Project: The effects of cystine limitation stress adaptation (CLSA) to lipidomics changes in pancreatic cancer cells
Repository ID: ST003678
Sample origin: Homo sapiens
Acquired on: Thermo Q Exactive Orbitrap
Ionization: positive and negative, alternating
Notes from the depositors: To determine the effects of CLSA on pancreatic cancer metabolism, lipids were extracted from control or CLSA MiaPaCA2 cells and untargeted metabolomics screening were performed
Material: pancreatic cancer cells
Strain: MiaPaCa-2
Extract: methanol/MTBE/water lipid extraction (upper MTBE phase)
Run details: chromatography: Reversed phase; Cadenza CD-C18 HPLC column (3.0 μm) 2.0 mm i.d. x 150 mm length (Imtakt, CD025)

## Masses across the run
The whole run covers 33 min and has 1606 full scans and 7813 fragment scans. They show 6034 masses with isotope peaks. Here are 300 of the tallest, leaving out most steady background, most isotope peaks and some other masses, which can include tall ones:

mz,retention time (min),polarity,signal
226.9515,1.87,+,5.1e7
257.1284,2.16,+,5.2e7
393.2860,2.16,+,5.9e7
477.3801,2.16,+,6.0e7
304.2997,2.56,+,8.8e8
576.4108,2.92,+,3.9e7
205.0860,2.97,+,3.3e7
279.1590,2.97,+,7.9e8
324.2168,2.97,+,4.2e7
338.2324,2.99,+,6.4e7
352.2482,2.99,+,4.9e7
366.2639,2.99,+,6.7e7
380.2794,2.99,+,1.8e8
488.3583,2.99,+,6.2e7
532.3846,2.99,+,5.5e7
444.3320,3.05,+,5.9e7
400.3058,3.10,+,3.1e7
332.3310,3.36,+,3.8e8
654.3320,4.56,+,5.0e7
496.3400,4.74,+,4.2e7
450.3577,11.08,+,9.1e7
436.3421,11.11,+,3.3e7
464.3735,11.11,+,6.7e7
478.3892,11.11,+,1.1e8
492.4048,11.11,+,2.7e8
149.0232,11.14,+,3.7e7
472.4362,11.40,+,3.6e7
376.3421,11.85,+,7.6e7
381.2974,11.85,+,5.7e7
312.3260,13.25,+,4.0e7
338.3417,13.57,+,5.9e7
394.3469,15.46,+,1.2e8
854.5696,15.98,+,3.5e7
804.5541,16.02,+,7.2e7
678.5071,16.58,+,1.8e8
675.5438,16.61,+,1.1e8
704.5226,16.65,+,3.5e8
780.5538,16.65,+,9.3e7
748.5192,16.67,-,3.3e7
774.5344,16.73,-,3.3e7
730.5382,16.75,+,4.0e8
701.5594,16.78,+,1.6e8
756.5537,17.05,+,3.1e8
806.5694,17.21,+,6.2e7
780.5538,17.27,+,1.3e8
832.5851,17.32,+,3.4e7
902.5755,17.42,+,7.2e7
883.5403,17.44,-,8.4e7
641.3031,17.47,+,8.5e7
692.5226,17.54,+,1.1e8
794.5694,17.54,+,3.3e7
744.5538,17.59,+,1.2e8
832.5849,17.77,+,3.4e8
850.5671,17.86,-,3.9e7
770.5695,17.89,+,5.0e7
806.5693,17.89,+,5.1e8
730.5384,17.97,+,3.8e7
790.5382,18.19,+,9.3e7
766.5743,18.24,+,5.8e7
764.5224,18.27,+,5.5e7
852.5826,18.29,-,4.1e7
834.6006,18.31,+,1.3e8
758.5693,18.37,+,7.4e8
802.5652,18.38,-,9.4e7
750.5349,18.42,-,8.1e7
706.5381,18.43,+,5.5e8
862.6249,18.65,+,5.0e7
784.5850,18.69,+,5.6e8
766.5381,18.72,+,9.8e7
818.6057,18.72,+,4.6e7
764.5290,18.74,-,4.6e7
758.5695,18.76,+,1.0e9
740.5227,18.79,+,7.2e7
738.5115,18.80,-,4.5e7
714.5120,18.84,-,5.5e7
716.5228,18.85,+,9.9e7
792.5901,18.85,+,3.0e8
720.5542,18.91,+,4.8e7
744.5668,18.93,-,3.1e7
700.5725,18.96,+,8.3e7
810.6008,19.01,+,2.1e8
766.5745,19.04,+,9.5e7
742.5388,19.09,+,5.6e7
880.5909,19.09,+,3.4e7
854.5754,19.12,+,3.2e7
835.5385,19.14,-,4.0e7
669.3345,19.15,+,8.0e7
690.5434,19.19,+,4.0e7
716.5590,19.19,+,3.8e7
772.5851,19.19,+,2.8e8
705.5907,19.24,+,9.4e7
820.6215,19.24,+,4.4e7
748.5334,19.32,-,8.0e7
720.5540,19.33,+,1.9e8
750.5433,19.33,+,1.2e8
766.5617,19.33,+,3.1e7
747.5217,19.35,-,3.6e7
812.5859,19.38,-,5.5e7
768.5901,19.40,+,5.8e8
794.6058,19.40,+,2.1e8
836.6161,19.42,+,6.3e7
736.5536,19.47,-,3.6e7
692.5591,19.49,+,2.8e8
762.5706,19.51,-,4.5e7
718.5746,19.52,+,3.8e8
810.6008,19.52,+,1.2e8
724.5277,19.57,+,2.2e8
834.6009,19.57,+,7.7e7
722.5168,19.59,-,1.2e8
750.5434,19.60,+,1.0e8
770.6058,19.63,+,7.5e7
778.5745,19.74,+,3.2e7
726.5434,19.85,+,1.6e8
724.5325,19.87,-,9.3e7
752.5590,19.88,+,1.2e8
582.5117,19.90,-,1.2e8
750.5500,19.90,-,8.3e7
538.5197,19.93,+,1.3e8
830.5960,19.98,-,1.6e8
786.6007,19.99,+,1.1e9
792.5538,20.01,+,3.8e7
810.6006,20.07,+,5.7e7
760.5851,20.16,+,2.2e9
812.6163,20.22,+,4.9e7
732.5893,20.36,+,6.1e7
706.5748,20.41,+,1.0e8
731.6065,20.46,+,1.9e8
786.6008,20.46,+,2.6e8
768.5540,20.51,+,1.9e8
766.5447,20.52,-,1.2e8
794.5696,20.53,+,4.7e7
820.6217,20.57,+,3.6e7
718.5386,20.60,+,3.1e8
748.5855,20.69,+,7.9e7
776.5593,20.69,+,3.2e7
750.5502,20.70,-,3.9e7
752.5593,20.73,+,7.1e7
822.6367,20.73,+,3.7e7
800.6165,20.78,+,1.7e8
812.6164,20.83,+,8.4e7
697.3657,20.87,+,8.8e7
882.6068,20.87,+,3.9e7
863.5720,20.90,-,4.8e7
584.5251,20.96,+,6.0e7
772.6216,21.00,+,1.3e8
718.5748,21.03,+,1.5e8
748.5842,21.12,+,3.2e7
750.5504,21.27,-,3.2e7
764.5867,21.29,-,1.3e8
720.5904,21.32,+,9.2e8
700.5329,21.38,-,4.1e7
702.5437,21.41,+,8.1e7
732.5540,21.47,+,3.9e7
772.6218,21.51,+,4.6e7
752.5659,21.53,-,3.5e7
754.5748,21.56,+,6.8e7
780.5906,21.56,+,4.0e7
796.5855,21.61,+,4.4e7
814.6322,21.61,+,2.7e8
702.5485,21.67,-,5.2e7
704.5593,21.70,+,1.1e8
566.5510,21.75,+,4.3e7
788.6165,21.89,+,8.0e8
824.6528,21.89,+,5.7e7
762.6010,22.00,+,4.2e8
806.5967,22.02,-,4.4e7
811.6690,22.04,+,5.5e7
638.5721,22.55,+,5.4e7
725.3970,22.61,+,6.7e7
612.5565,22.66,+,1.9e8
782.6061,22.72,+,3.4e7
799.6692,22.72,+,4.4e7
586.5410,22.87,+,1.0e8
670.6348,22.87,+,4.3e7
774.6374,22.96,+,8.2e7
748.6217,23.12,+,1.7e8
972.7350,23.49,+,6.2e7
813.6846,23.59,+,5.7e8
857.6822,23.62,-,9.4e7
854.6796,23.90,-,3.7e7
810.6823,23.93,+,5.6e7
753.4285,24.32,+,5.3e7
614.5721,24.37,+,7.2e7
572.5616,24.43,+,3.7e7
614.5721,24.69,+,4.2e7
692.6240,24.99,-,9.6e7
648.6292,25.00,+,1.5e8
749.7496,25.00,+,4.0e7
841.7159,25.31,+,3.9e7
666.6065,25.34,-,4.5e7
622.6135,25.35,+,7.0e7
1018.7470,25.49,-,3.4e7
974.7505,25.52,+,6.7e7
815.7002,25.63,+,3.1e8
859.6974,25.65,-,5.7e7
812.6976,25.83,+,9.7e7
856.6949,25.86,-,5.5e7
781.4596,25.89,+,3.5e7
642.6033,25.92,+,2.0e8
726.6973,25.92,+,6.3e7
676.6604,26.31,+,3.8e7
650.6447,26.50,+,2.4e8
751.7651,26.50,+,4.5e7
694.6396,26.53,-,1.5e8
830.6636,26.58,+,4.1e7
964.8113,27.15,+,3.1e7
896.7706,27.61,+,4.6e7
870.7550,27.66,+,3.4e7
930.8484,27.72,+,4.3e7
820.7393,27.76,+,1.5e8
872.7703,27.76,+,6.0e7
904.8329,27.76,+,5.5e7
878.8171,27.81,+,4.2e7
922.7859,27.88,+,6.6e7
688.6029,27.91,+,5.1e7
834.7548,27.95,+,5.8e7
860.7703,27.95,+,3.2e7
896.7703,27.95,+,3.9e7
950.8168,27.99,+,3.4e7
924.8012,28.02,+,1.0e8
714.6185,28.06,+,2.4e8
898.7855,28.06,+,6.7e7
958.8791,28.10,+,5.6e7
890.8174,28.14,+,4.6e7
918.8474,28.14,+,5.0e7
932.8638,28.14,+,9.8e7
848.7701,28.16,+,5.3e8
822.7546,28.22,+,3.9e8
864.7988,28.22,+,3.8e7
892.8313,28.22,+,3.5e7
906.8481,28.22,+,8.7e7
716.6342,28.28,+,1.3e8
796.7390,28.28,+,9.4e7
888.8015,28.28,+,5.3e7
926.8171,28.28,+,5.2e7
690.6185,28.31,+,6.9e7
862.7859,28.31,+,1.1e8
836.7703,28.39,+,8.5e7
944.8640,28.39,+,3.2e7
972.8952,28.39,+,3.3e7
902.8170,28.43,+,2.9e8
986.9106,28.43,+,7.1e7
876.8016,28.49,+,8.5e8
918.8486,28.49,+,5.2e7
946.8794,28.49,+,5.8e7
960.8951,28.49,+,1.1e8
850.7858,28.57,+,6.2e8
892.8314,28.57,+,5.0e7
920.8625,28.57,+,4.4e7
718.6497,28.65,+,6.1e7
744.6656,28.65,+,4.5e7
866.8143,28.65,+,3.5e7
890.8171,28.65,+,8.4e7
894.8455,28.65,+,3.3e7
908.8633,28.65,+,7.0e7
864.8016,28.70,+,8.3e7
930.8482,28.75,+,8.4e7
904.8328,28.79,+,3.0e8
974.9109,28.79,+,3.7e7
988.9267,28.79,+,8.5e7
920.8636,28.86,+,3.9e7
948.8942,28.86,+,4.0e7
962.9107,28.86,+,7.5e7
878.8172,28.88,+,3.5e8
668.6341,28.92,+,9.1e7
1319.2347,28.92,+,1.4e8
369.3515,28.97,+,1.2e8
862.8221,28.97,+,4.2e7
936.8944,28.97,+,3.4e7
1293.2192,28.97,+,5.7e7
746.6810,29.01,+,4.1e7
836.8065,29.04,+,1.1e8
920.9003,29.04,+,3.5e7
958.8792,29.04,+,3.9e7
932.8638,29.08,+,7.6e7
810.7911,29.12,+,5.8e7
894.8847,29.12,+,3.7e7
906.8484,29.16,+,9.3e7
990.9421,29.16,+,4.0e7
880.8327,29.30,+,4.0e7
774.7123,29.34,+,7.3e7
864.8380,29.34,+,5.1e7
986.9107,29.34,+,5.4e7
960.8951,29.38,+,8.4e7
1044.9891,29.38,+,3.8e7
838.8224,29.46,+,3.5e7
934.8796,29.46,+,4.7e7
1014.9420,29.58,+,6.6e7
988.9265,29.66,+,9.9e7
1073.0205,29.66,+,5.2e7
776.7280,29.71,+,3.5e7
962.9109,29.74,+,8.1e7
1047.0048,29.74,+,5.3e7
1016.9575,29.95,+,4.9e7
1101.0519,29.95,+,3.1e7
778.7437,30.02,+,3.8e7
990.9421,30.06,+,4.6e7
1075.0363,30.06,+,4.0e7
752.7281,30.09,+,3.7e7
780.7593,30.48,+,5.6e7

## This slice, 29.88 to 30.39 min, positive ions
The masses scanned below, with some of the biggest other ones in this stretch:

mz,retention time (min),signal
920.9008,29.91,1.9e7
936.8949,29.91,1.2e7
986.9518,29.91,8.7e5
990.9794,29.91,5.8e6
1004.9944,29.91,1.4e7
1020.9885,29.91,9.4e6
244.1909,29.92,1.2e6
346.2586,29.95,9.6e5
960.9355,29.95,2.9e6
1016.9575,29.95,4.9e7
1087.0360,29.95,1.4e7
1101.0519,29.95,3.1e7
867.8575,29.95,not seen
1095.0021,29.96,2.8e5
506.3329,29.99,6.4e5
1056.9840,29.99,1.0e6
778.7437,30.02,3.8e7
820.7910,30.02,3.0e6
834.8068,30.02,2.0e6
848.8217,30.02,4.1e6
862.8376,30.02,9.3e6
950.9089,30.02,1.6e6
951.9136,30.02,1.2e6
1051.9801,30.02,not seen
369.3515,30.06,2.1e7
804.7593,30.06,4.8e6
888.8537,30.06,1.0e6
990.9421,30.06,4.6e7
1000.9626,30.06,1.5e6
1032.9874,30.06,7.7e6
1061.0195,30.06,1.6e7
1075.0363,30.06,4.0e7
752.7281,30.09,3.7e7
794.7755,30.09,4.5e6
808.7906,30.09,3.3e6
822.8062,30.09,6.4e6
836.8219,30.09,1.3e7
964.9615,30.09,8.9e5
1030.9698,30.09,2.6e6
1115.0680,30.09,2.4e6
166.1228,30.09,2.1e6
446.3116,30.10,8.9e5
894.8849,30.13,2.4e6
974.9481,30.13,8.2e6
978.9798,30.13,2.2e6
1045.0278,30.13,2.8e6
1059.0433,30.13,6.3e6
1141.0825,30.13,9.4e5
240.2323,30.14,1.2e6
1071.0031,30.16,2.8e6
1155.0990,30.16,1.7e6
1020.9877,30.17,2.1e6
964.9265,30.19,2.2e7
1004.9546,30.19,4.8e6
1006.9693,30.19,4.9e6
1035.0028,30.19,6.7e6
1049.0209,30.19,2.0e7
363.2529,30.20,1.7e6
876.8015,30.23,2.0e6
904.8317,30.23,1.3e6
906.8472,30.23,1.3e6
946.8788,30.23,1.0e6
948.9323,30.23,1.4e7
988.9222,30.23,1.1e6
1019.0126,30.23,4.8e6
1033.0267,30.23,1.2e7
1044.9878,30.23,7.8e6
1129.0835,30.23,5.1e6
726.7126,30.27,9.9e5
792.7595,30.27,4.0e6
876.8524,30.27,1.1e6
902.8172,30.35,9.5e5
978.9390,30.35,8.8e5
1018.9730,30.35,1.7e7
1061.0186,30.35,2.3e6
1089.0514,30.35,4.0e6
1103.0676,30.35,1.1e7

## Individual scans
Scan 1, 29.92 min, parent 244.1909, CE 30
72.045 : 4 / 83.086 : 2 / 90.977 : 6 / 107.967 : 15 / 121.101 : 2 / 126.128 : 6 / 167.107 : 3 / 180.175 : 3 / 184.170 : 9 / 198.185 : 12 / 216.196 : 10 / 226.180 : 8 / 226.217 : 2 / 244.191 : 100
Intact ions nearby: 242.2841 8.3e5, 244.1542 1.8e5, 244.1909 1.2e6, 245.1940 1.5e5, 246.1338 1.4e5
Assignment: Composition C13H26NO3+; not identified further.

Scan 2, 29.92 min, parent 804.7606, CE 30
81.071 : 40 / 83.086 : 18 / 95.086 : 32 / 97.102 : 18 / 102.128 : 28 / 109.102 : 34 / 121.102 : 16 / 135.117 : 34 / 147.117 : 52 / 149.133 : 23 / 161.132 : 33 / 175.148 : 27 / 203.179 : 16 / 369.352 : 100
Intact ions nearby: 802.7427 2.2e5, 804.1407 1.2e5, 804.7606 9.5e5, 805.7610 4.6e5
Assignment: Assigned ions: 369.352 C27H45+, 147.117 C11H15+, 81.071 C6H9+. Formula only (level 4): ion C55H98NO2+; adduct uncertain.

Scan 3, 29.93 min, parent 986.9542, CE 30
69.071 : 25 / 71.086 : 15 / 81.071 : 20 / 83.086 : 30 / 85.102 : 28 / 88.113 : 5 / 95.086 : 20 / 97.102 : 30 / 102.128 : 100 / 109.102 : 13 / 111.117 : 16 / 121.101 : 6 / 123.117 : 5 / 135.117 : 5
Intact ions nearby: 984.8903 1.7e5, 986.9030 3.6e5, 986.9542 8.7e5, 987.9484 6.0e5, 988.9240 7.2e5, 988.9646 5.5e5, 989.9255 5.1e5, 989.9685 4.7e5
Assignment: By mass alone: 102.128 C6H16N+, 97.102 C7H13+, 85.102 C6H13+, 83.086 C6H11+, 81.071 C6H9+.

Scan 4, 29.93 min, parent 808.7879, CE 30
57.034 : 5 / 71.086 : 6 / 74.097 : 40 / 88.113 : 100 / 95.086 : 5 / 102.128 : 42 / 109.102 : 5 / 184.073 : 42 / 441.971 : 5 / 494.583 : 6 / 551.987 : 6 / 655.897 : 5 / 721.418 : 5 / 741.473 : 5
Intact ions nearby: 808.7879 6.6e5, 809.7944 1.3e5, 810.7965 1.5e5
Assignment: By mass alone: 109.102 C8H13+, 102.128 C6H16N+, 88.113 C5H14N+, 74.097 C4H12N+, 71.086 C5H11+.

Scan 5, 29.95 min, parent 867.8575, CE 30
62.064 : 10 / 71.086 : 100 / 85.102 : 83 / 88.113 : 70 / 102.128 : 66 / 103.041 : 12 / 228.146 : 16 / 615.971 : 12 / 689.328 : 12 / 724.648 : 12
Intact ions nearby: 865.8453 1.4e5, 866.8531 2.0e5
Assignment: By mass alone: 102.128 C6H16N+, 88.113 C5H14N+, 85.102 C6H13+, 71.086 C5H11+.

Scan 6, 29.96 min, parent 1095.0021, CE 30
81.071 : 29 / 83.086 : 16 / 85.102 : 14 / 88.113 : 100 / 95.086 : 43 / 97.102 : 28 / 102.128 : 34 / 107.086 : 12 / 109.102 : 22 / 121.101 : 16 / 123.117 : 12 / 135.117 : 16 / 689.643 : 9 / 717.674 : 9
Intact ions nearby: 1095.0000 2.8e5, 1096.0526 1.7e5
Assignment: By mass alone: 102.128 C6H16N+, 97.102 C7H13+, 95.086 C7H11+, 88.113 C5H14N+, 81.071 C6H9+.

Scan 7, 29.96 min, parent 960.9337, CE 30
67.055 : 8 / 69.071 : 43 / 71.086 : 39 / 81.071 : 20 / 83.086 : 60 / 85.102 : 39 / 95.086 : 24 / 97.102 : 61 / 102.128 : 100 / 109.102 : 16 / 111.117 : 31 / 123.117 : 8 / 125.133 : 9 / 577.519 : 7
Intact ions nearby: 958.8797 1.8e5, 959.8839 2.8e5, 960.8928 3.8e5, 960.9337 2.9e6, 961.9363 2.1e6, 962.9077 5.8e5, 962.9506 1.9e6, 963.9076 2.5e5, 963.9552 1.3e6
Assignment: By mass alone: 102.128 C6H16N+, 97.102 C7H13+, 85.102 C6H13+, 83.086 C6H11+, 69.071 C5H9+.

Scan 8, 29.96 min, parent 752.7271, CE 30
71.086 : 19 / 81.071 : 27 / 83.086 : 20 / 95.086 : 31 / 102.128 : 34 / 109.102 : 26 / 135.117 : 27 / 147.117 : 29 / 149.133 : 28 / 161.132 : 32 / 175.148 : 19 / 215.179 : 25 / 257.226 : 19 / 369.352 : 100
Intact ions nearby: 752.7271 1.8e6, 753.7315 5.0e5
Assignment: Assigned product ions: 369.352 C27H45+, 161.132 C12H17+. Composition C51H94NO2+; not identified further.

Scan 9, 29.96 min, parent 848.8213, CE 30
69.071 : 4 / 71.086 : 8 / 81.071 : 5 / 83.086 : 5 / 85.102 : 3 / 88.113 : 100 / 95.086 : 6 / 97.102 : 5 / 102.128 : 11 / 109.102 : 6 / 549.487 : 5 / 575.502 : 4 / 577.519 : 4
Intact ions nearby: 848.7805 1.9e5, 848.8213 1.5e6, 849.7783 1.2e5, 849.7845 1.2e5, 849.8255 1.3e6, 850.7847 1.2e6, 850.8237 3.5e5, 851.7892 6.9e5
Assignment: By mass alone: 109.102 C8H13+, 102.128 C6H16N+, 95.086 C7H11+, 88.113 C5H14N+, 81.071 C6H9+.

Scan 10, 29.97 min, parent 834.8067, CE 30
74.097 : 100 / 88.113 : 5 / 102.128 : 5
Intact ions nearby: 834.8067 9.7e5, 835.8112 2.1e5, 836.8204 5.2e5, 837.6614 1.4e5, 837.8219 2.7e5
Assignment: By mass alone: 88.113 C5H14N+, 74.097 C4H12N+.

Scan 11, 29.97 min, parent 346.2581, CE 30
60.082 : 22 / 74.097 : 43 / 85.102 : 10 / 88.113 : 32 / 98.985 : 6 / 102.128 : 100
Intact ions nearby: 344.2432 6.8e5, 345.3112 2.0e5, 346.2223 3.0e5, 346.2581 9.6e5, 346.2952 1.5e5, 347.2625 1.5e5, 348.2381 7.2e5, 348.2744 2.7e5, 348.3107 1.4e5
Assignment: Fragment formulas: 102.128 C6H16N+, 74.097 C4H12N+. Best ion formula, uncertain: C18H36NO5+.

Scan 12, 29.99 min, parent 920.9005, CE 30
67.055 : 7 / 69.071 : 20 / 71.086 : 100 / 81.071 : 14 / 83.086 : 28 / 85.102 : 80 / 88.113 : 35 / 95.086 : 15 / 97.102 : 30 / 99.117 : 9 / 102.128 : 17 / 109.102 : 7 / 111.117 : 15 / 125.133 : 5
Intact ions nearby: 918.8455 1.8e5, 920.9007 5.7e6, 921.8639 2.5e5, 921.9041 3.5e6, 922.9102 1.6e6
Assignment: Peaks explained: 97.102 C7H13+, 95.086 C7H11+, 85.102 C6H13+, 83.086 C6H11+, 71.086 C5H11+, 69.071 C5H9+. Best ion formula, uncertain: C59H118NO5+.

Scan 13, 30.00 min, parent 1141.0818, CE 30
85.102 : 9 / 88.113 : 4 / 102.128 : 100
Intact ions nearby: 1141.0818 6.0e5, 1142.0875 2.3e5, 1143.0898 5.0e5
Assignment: By mass alone: 102.128 C6H16N+, 85.102 C6H13+.

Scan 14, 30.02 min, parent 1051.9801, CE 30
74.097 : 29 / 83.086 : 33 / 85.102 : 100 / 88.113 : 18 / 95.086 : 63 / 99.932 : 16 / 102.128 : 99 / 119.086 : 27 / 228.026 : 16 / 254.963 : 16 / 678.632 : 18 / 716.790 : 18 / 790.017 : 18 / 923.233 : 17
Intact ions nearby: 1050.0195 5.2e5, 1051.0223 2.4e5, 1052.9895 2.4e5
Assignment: By mass alone: 102.128 C6H16N+, 95.086 C7H11+, 85.102 C6H13+, 83.086 C6H11+, 74.097 C4H12N+.

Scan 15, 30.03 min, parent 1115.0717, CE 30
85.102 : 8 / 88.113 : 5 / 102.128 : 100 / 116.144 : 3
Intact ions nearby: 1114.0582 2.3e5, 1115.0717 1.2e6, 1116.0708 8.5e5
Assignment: By mass alone: 102.128 C6H16N+, 85.102 C6H13+.

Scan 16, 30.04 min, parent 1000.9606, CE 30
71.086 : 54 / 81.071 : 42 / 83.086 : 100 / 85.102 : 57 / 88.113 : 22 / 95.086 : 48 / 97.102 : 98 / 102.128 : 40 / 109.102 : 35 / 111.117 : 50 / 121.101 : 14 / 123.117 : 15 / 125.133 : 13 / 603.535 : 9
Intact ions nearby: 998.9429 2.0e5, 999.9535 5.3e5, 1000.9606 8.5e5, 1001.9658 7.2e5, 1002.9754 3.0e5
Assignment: By mass alone: 111.117 C8H15+, 97.102 C7H13+, 85.102 C6H13+, 83.086 C6H11+, 71.086 C5H11+.

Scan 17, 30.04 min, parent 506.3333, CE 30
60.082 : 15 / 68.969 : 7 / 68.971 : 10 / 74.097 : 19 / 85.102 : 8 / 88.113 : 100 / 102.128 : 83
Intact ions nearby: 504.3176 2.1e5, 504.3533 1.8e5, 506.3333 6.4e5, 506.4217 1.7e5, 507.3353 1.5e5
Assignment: Candidate ion formulas, none certain: C25H48NO9+ 0.62. By mass alone: 102.128 C6H16N+, 88.113 C5H14N+, 85.102 C6H13+.

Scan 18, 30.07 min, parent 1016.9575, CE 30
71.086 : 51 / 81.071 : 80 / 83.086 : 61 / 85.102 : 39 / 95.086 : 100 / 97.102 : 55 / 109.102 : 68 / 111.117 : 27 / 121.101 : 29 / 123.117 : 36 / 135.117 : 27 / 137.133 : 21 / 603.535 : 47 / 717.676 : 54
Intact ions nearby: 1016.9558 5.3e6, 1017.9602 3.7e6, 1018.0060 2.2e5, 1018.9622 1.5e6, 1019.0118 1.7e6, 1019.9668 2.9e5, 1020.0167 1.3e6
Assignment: Composition C65H126NO6+; not identified further.

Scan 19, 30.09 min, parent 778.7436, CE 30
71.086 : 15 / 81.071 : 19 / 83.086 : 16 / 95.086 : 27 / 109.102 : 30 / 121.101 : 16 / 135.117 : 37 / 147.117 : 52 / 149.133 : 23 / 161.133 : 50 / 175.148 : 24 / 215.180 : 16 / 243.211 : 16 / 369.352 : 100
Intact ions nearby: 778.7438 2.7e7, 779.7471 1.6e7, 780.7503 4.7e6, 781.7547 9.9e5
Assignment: Peaks explained: 369.352 C27H45+, 161.133 C12H17+, 147.117 C11H15+, 135.117 C10H15+. Tentatively the lipid CE 26:2 (C53H92O2, [M+NH4]+).

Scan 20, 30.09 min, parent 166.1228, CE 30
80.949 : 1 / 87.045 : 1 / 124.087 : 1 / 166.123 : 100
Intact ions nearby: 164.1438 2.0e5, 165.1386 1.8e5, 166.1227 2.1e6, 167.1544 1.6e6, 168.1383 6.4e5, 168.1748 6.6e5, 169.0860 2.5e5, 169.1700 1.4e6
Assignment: Best ion formula, uncertain: C10H16NO+.

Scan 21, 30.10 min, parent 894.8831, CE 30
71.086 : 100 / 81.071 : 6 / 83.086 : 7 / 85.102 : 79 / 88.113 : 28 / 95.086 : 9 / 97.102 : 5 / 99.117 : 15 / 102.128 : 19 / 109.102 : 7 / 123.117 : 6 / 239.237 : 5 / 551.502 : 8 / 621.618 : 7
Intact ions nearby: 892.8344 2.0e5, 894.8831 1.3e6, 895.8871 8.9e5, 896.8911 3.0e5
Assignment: Assigned ions: 99.117 C7H15+, 95.086 C7H11+, 85.102 C6H13+, 71.086 C5H11+. Best ion formula, uncertain: C57H116NO5+.

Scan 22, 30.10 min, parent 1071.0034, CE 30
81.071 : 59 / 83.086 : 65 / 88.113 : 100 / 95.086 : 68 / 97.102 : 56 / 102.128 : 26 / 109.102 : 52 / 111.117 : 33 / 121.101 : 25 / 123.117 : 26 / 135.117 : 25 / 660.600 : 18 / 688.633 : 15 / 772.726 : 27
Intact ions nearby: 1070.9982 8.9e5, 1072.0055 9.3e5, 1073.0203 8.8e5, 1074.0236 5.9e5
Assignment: Fragments: 97.102 C7H13+, 95.086 C7H11+, 83.086 C6H11+, 81.071 C6H9+. Best ion formula, uncertain: C69H132NO6+.

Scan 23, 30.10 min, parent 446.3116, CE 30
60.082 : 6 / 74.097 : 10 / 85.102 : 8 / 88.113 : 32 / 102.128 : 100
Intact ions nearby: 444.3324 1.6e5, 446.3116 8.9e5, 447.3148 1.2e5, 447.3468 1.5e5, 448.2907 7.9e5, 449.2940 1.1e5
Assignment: Candidate ion formulas, none certain: C23H44NO7+ 0.84. Under C23H44NO7+: assigned product ions: 102.128 C6H16N+, 88.113 C5H14N+, 85.102 C6H13+, 74.097 C4H12N+, 60.082 C3H10N+.

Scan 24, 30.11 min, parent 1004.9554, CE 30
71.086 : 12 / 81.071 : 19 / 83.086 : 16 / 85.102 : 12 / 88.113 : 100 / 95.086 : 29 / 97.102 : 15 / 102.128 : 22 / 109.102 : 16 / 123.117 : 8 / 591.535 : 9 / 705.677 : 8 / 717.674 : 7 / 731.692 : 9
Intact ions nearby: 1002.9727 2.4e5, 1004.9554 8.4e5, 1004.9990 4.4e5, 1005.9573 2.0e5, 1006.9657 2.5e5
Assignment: Composition C64H126NO6+; not identified further. A better scan would help confirm this.

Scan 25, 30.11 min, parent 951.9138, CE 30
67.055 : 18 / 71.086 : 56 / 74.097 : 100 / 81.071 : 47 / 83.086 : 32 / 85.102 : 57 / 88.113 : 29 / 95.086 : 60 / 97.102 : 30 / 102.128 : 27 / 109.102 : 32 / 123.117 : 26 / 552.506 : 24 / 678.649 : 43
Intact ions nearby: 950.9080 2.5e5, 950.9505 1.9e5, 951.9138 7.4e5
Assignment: Best ion formula, uncertain: C60H120NO6+. The selected precursor is its M+1 isotope peak.

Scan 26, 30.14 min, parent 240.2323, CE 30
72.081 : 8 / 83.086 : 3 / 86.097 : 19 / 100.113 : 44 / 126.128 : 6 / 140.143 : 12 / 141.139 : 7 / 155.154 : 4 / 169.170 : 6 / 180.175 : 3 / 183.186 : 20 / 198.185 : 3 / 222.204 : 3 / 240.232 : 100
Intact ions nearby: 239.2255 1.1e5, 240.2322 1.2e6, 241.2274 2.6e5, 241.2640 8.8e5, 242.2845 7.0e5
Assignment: C15H30NO+; most likely C15H29NO as [M+H]+. No structure assigned.

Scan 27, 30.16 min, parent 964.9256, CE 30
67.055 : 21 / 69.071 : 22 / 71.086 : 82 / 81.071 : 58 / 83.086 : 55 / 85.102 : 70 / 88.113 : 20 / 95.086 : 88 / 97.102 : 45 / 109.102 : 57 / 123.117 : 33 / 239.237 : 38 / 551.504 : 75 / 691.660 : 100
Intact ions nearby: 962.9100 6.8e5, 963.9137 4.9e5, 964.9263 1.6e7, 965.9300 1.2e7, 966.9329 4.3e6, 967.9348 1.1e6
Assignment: Assigned product ions: 691.660 C45H87O4+, 95.086 C7H11+. Composition C61H122NO6+; not identified further. Class: Glycerolipids.

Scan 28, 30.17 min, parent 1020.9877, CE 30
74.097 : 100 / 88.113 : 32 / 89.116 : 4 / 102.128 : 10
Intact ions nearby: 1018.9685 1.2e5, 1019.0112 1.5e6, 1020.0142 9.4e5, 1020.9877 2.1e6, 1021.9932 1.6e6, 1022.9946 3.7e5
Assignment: By mass alone: 102.128 C6H16N+, 88.113 C5H14N+, 74.097 C4H12N+.

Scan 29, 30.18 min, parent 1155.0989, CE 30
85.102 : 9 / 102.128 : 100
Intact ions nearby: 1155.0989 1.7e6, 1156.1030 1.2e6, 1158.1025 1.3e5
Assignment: Best ion formula, uncertain: C75H144NO6+.

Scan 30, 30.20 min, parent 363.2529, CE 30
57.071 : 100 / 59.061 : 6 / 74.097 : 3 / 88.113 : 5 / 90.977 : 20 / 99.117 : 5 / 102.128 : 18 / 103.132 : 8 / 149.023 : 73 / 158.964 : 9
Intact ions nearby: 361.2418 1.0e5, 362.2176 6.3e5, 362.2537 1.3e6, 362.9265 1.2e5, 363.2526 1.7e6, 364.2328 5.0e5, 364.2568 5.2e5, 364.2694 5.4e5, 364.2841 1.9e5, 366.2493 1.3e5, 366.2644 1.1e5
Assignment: By mass alone: 102.128 C6H16N+, 88.113 C5H14N+.

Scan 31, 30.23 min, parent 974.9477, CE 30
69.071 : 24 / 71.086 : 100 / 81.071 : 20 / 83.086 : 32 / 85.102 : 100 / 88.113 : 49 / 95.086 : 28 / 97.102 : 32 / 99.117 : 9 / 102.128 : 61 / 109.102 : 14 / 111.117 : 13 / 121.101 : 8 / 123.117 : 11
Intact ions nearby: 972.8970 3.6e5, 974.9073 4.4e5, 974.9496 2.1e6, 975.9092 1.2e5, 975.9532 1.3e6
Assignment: Assigned ions: 85.102 C6H13+, 71.086 C5H11+. Composition C63H124NO5+; not identified further.

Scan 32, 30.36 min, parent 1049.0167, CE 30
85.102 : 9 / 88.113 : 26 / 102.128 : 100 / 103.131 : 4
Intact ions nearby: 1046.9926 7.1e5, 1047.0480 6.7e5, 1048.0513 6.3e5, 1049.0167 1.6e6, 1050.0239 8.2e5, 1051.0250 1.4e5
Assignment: Best ion formula, uncertain: C67H134NO6+.

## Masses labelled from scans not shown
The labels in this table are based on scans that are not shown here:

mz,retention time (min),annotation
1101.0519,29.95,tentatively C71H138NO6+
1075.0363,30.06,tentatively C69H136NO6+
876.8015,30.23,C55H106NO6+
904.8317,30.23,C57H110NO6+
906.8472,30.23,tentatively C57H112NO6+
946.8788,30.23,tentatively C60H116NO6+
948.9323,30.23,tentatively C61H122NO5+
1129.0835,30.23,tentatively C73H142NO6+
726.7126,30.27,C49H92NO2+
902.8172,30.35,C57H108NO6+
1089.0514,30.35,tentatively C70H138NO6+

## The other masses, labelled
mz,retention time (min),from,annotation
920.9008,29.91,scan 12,tentatively C59H118NO5+
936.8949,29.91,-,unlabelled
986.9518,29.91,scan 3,unlabelled
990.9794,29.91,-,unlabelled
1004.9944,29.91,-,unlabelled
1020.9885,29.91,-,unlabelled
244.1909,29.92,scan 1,C13H26NO3+
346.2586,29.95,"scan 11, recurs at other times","tentatively C18H36NO5+ (perhaps background, or a peak's tail)"
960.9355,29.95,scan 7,unlabelled
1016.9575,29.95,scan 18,C65H126NO6+
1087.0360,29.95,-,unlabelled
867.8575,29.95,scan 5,unlabelled
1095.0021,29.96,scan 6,unlabelled
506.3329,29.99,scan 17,unlabelled
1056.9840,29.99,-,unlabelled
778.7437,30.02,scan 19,"tentatively CE 26:2, C53H92O2 [M+NH4]+"
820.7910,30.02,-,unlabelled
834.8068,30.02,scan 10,unlabelled
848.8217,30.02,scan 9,unlabelled
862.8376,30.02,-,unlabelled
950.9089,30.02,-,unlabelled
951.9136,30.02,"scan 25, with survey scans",probably an isotope peak of 950.9089
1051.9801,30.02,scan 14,unlabelled
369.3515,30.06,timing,probably an in-source fragment of the molecule that gives 778.7437 (tentatively CE 26:2)
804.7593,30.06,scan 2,C55H98NO2+
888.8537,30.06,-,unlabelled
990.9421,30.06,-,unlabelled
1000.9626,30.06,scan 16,unlabelled
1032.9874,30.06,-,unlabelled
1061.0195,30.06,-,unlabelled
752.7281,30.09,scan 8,C51H94NO2+
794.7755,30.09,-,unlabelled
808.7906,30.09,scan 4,unlabelled
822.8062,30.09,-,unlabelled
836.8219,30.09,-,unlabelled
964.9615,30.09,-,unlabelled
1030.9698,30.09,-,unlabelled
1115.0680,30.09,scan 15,unlabelled
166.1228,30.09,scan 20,tentatively C10H16NO+
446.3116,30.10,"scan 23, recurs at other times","unlabelled (perhaps background, or a peak's tail)"
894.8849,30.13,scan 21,tentatively C57H116NO5+
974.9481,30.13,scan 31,C63H124NO5+
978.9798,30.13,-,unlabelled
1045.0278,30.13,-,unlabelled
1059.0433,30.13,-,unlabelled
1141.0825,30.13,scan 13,unlabelled
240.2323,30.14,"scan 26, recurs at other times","probably C15H29NO [M+H]+ (perhaps background, or a peak's tail)"
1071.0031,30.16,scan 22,tentatively C69H132NO6+
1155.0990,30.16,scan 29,tentatively C75H144NO6+
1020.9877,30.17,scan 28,unlabelled
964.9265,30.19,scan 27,C61H122NO6+
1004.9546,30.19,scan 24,probably C64H126NO6+
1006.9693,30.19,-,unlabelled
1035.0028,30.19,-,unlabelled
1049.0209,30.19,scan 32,tentatively C67H134NO6+
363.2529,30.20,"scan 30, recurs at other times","unlabelled (perhaps background, or a peak's tail)"
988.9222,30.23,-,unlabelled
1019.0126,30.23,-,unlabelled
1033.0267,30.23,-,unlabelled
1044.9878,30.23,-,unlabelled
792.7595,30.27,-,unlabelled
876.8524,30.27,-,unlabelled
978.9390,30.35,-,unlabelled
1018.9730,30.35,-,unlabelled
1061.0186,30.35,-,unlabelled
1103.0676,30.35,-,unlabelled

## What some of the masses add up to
- At 30.02 min, 2 masses probably come from one molecule, tentatively CE 26:2 (C53H92O2): 778.7437 [M+NH4]+ and 369.3515 fragment.